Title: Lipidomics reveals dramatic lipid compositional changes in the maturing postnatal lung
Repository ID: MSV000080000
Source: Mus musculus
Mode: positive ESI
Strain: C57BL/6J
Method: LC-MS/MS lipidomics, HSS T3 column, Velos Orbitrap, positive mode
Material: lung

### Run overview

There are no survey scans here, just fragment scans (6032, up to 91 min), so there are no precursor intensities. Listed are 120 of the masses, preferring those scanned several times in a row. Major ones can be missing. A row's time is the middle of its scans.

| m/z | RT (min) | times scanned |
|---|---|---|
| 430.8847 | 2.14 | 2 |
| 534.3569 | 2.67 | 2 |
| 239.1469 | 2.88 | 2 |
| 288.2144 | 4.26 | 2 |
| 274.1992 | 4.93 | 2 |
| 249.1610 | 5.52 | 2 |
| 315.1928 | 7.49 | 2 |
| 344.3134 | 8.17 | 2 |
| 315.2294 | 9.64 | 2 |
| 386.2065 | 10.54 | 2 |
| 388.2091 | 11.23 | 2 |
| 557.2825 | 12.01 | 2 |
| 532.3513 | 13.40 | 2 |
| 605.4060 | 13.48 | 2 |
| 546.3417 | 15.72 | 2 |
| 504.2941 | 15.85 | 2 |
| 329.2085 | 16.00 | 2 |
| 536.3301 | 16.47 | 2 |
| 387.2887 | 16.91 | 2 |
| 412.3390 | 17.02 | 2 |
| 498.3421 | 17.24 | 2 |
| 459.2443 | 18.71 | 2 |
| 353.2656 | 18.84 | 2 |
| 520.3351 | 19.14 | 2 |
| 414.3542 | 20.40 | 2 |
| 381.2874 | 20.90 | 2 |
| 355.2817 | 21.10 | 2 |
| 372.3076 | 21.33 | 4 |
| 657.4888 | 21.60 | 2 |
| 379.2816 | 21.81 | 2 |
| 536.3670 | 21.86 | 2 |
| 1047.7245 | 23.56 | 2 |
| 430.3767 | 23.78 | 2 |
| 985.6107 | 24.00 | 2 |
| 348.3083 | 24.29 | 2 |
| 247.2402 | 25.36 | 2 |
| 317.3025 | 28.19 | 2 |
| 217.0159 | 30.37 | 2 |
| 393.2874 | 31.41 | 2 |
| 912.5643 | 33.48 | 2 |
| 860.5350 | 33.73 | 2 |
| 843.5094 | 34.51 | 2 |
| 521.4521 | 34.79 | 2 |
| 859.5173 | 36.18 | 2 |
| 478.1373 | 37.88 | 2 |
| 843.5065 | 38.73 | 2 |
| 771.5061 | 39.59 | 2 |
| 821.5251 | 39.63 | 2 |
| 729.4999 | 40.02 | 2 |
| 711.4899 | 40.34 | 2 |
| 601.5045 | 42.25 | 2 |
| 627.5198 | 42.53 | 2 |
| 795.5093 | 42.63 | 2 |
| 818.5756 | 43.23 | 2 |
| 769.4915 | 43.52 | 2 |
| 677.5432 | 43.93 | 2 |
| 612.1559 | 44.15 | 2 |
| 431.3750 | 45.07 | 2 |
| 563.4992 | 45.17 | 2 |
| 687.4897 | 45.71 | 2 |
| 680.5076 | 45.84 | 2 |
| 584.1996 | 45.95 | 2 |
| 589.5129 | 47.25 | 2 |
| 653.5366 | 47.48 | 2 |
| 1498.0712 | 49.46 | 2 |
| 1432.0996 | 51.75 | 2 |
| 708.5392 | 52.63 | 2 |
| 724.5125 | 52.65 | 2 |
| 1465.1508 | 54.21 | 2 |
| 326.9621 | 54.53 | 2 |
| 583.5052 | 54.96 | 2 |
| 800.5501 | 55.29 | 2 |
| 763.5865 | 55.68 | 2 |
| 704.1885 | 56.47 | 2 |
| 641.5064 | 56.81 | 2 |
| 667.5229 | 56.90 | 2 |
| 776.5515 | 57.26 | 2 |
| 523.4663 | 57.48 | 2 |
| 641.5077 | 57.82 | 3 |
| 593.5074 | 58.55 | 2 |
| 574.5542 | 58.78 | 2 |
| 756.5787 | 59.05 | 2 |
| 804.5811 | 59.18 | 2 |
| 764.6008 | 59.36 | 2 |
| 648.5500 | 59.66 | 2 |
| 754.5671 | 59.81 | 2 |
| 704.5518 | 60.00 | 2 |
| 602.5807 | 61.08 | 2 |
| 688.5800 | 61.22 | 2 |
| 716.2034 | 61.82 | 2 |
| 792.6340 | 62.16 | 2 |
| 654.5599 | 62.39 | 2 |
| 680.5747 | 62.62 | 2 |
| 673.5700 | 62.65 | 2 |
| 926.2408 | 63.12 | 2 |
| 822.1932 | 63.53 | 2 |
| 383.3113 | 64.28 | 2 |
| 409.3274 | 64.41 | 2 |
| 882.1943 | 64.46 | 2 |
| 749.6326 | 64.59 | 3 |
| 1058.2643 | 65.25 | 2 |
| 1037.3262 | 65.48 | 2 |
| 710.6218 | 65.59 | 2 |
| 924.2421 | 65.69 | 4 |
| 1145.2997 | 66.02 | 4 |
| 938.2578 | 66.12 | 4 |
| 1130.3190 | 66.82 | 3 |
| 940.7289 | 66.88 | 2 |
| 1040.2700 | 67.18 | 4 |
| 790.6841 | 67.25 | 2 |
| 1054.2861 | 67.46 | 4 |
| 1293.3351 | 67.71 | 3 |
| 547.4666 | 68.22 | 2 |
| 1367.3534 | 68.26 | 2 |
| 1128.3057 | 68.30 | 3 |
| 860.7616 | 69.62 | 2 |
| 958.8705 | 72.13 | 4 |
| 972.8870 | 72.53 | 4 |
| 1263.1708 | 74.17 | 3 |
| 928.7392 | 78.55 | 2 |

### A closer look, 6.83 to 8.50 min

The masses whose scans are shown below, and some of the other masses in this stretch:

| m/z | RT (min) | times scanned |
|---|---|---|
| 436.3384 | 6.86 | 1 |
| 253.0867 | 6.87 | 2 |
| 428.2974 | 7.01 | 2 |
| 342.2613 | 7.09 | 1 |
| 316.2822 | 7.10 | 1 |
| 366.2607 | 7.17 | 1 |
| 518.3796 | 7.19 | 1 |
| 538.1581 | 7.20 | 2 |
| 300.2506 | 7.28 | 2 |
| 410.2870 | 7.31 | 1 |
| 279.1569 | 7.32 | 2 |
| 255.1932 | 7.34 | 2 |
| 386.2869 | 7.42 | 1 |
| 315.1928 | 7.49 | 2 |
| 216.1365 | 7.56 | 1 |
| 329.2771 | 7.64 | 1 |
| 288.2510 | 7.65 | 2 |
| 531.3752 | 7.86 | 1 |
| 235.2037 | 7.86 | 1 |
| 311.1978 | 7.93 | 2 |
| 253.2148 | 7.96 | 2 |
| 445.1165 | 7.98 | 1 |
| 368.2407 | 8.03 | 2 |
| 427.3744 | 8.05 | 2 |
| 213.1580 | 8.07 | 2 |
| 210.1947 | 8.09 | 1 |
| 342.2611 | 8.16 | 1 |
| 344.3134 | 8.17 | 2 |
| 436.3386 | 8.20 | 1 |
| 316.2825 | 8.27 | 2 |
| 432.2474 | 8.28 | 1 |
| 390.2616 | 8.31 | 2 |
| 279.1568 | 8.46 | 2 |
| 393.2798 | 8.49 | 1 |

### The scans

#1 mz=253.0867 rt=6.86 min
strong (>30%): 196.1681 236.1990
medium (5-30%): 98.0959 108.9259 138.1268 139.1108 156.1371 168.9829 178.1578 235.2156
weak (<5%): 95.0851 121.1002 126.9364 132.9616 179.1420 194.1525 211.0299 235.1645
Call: Low-mass fragments fit 139.1108 C9H15O+, 98.0959 C6H12N+. Formula: undetermined. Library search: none.

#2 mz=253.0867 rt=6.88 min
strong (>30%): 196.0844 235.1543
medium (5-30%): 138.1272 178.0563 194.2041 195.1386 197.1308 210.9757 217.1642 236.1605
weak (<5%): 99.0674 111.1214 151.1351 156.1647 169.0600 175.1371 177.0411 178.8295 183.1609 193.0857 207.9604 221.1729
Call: Neutral losses: C2H5NO2 to 178.0563. Formula: undetermined. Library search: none.

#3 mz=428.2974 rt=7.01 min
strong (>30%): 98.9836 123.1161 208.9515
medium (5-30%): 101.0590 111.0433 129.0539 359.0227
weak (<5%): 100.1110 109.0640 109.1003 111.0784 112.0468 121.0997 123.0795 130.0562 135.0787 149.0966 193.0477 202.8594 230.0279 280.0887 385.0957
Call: Low-mass fragments fit 129.0539 C6H9O3+, 123.1161 C9H15+, 111.0433 C6H7O2+, 101.0590 C5H9O2+. Formula: undetermined. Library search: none.

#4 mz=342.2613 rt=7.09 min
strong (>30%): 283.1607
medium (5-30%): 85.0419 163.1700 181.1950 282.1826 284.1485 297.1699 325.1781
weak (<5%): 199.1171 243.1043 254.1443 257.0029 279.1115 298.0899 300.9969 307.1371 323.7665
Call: Ion formula C19H36NO4+; adduct and structure open. A better scan would help confirm this. Much of the strong signal is not assigned to this ion.

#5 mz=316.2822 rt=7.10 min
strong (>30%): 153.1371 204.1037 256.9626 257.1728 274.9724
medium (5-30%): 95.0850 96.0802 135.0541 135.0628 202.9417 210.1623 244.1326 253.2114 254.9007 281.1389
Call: Low-mass fragments fit 96.0802 C6H10N+, 95.0850 C7H11+. Formula: undetermined. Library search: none.

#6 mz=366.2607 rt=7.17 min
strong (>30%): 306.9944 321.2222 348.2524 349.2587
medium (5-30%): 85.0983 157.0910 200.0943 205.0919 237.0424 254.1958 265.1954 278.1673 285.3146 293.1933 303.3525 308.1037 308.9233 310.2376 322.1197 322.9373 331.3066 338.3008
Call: Ion formula C21H36NO4+; adduct and structure open. Much of the strong signal is not assigned to this ion.

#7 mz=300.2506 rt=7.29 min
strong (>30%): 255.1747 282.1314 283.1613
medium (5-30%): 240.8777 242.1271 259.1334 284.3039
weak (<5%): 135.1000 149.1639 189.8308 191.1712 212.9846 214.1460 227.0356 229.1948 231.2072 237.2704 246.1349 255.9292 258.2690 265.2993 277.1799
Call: Tentative composition C17H34NO3+. Much of the strong signal is not assigned to this ion.

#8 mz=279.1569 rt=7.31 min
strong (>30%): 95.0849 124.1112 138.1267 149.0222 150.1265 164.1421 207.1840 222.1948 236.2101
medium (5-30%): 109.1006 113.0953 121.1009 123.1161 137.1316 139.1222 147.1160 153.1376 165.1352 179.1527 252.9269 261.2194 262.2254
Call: Tentative composition C16H23O4+.

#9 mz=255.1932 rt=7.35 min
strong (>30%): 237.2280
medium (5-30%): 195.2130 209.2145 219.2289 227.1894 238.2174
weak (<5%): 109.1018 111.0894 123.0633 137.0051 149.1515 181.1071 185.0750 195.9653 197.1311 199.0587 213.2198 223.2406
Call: Ion formula C15H27O3+; adduct and structure open. A better scan would help confirm this. Much of the strong signal is not assigned to this ion.

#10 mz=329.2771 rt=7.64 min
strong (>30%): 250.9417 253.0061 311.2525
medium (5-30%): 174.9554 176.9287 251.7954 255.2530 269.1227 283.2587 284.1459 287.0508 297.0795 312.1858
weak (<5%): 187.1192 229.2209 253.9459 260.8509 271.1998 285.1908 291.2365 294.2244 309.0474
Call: Tentative composition C18H37N2O3+. This ion alone may not settle the call. Much of the strong signal is not assigned to this ion.

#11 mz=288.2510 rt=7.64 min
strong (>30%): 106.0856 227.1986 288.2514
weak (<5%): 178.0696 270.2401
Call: Likely Lauryl diethanolamide, CCCCCCCCCCCC(=O)N(CCO)CCO or a close isomer (C16H33NO3, [M+H]+). Estimated probability 0.83. Class: Fatty Acyls.
Ranked candidates for C16H33NO3 [M+H]+: Lauryl diethanolamide, CCCCCCCCCCCC(=O)N(CCO)CCO: 0.43; none of these: 0.57
Fragment ions: m/z 288.2514 C16H34NO3+ precursor; m/z 270.2401 C16H32NO2+ (loss of H2O); m/z 227.1986 C14H27O2+ (loss of C2H7NO); m/z 106.0856 C4H12NO2+

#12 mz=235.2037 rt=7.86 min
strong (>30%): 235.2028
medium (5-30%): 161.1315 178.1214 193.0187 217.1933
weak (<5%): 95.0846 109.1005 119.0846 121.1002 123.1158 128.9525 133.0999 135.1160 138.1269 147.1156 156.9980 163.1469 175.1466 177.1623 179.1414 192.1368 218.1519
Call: Ion C16H27O+, likely [M+H]+ of C16H26O; structure open. Estimated probability 0.76.
Ranked candidates for C16H26O [M+H]+: C=C1CCC2OC2(C)CCCC2C1CC2(C)C: 0.40; none of these: 0.60
Fragment ions: m/z 235.2028 C16H27O+ precursor; m/z 217.1933 C16H25+ (loss of H2O); m/z 179.1414 C12H19O+ (loss of C4H8); m/z 177.1623 C13H21+ (loss of C3H6O); m/z 175.1466 C13H19+ (loss of C3H8O); m/z 163.1469 C12H19+ (loss of C4H8O); m/z 161.1315 C12H17+ (loss of C4H10O); m/z 147.1156 C11H15+ (loss of C5H12O); m/z 135.1160 C10H15+; m/z 133.0999 C10H13+; m/z 123.1158 C9H15+; m/z 121.1002 C9H13+; m/z 119.0846 C9H11+; m/z 109.1005 C8H13+; m/z 95.0846 C7H11+

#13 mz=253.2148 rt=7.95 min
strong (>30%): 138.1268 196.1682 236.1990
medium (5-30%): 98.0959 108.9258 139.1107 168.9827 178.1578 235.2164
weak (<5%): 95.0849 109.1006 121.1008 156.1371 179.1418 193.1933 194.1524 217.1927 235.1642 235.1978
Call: Low-mass fragments fit 139.1107 C9H15O+. Formula: undetermined. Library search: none.

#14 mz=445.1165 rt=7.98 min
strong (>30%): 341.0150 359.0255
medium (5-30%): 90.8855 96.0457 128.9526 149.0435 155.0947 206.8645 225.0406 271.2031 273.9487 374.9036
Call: Likely siloxane background ion. Estimated probability 0.95.

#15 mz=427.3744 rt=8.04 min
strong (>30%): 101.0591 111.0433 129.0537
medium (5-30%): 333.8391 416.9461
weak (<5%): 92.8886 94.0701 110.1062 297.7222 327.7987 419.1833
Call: Ion C26H51O4+, likely [M+H]+ of C26H50O4; structure open. Estimated probability 0.98. Class: Fatty Acyls.
Ranked candidates for C26H50O4 [M+H]+: bis(8-methylnonyl) hexanedioate, CC(C)CCCCCCCOC(=O)CCCCC(=O)OCCCCCCCC(C)C: 0.21; didecyl hexanedioate, CCCCCCCCCCOC(=O)CCCCC(=O)OCCCCCCCCCC: 0.08; bis(5-methyl-2-propan-2-ylhexyl) hexanedioate, CC(C)CCC(COC(=O)CCCCC(=O)OCC(CCC(C)C)C(C)C)C(C)C: 0.03; none of these: 0.68
Fragment ions: m/z 129.0537 C6H9O3+; m/z 111.0433 C6H7O2+; m/z 101.0591 C5H9O2+

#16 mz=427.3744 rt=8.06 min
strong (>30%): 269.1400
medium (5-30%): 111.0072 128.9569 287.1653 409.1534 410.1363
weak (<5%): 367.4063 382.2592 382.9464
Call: Ion formula C26H51O4+; adduct and structure open. A better scan would help confirm this. Much of the strong signal is not assigned to this ion.

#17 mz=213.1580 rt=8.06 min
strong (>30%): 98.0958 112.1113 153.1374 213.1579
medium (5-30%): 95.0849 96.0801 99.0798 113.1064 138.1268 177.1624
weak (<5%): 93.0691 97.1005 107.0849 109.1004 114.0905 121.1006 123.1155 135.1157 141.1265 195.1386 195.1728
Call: Ion C11H21N2O2+, likely [M+H]+ of C11H20N2O2; structure open. Estimated probability 0.88.
Fragment ions: m/z 213.1579 C11H21N2O2+ precursor; m/z 153.1374 C9H17N2+ (loss of C2H4O2); m/z 138.1268 C9H16N+ (loss of C2H5NO2); m/z 121.1006 C9H13+ (loss of C2H8N2O2); m/z 113.1064 C6H13N2+; m/z 112.1113 C7H14N+; m/z 99.0798 C6H11O+; m/z 98.0958 C6H12N+; m/z 96.0801 C6H10N+; m/z 95.0849 C7H11+

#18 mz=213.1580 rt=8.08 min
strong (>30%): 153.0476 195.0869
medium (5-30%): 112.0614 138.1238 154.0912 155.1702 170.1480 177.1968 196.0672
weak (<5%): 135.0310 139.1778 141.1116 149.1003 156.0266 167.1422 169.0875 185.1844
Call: Ion formula C11H21N2O2+; adduct and structure open. A better scan would help confirm this. Much of the strong signal is not assigned to this ion.

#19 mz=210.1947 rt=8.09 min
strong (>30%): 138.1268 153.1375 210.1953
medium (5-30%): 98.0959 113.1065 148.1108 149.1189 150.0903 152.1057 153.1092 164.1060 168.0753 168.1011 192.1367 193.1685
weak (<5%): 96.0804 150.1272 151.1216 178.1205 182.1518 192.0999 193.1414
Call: Ion C12H24N3+, likely [M+H]+ of C12H23N3; structure open. Estimated probability 0.83.
Fragment ions: m/z 210.1953 C12H24N3+ precursor; m/z 193.1685 C12H21N2+ (loss of NH3); m/z 153.1375 C9H17N2+ (loss of C3H7N); m/z 149.1189 C10H15N+•; m/z 138.1268 C9H16N+ (loss of C3H8N2); m/z 113.1065 C6H13N2+ (loss of C6H11N); m/z 98.0959 C6H12N+; m/z 96.0804 C6H10N+

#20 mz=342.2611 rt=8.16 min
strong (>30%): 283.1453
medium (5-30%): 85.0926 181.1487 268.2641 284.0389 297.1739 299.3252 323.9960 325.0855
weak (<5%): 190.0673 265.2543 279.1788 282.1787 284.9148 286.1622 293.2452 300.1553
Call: Tentative composition C19H36NO4+. A better scan would help confirm this. Much of the strong signal is not assigned to this ion.

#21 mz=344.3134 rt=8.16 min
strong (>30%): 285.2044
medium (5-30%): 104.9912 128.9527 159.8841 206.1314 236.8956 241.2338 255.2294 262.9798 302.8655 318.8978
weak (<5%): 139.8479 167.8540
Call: Tentative composition C20H42NO3+. A better scan would help confirm this.

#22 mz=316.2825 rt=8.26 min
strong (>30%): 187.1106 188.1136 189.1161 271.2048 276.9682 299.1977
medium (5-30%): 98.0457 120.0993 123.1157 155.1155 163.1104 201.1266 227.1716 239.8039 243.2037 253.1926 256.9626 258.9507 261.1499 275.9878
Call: Formula: undetermined. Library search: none.

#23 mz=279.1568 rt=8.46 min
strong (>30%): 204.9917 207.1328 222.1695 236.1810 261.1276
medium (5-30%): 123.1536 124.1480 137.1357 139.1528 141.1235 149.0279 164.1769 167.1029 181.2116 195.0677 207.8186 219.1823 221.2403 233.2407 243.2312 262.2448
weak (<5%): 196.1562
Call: Tentative composition C16H23O4+. A better scan would help confirm this. Much of the strong signal is not assigned to this ion.

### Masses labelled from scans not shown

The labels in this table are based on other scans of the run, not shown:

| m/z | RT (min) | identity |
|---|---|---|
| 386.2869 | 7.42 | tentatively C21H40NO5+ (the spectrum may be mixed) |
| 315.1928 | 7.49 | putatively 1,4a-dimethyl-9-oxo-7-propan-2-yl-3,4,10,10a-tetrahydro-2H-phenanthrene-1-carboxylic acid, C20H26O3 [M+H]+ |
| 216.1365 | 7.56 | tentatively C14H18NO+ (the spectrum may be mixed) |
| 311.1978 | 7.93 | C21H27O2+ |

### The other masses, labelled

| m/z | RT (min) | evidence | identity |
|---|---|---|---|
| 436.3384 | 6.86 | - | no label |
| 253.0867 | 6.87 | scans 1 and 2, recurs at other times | no label (perhaps background, or a peak's tail) |
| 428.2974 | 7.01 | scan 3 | no label |
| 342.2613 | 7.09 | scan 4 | probably C19H36NO4+ (the spectrum may be mixed) |
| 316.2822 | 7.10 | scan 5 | no label |
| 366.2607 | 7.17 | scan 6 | probably C21H36NO4+ (the spectrum may be mixed) |
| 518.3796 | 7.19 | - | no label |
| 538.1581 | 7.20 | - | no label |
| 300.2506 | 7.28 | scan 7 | tentatively C17H34NO3+ (the spectrum may be mixed) |
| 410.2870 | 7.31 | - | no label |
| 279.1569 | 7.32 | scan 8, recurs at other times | tentatively C16H23O4+ (perhaps background, or a peak's tail) |
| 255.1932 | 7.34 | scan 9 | probably C15H27O3+ (the spectrum may be mixed) |
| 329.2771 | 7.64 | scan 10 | tentatively C18H37N2O3+ (the spectrum may be mixed) |
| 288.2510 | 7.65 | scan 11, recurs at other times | likely Lauryl diethanolamide or an isomer, C16H33NO3 [M+H]+, usually a lab contaminant (perhaps background, or a peak's tail) |
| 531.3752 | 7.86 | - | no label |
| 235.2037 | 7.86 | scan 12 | probably C16H26O [M+H]+ |
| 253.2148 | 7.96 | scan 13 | no label |
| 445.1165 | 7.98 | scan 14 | probably a siloxane background ion |
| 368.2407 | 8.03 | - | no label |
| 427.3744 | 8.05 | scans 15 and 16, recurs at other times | probably C26H50O4 [M+H]+ (perhaps background, or a peak's tail) |
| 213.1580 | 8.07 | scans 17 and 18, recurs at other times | probably C11H20N2O2 [M+H]+ (perhaps background, or a peak's tail) |
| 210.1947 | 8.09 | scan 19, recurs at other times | probably C12H23N3 [M+H]+ (perhaps background, or a peak's tail) |
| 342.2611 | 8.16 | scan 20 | tentatively C19H36NO4+ (the spectrum may be mixed) |
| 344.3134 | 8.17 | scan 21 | tentatively C20H42NO3+ |
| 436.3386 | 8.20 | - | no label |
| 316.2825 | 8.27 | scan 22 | no label |
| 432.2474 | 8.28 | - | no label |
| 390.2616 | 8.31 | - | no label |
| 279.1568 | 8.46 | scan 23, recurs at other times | tentatively C16H23O4+ (the spectrum may be mixed) (perhaps background, or a peak's tail) |
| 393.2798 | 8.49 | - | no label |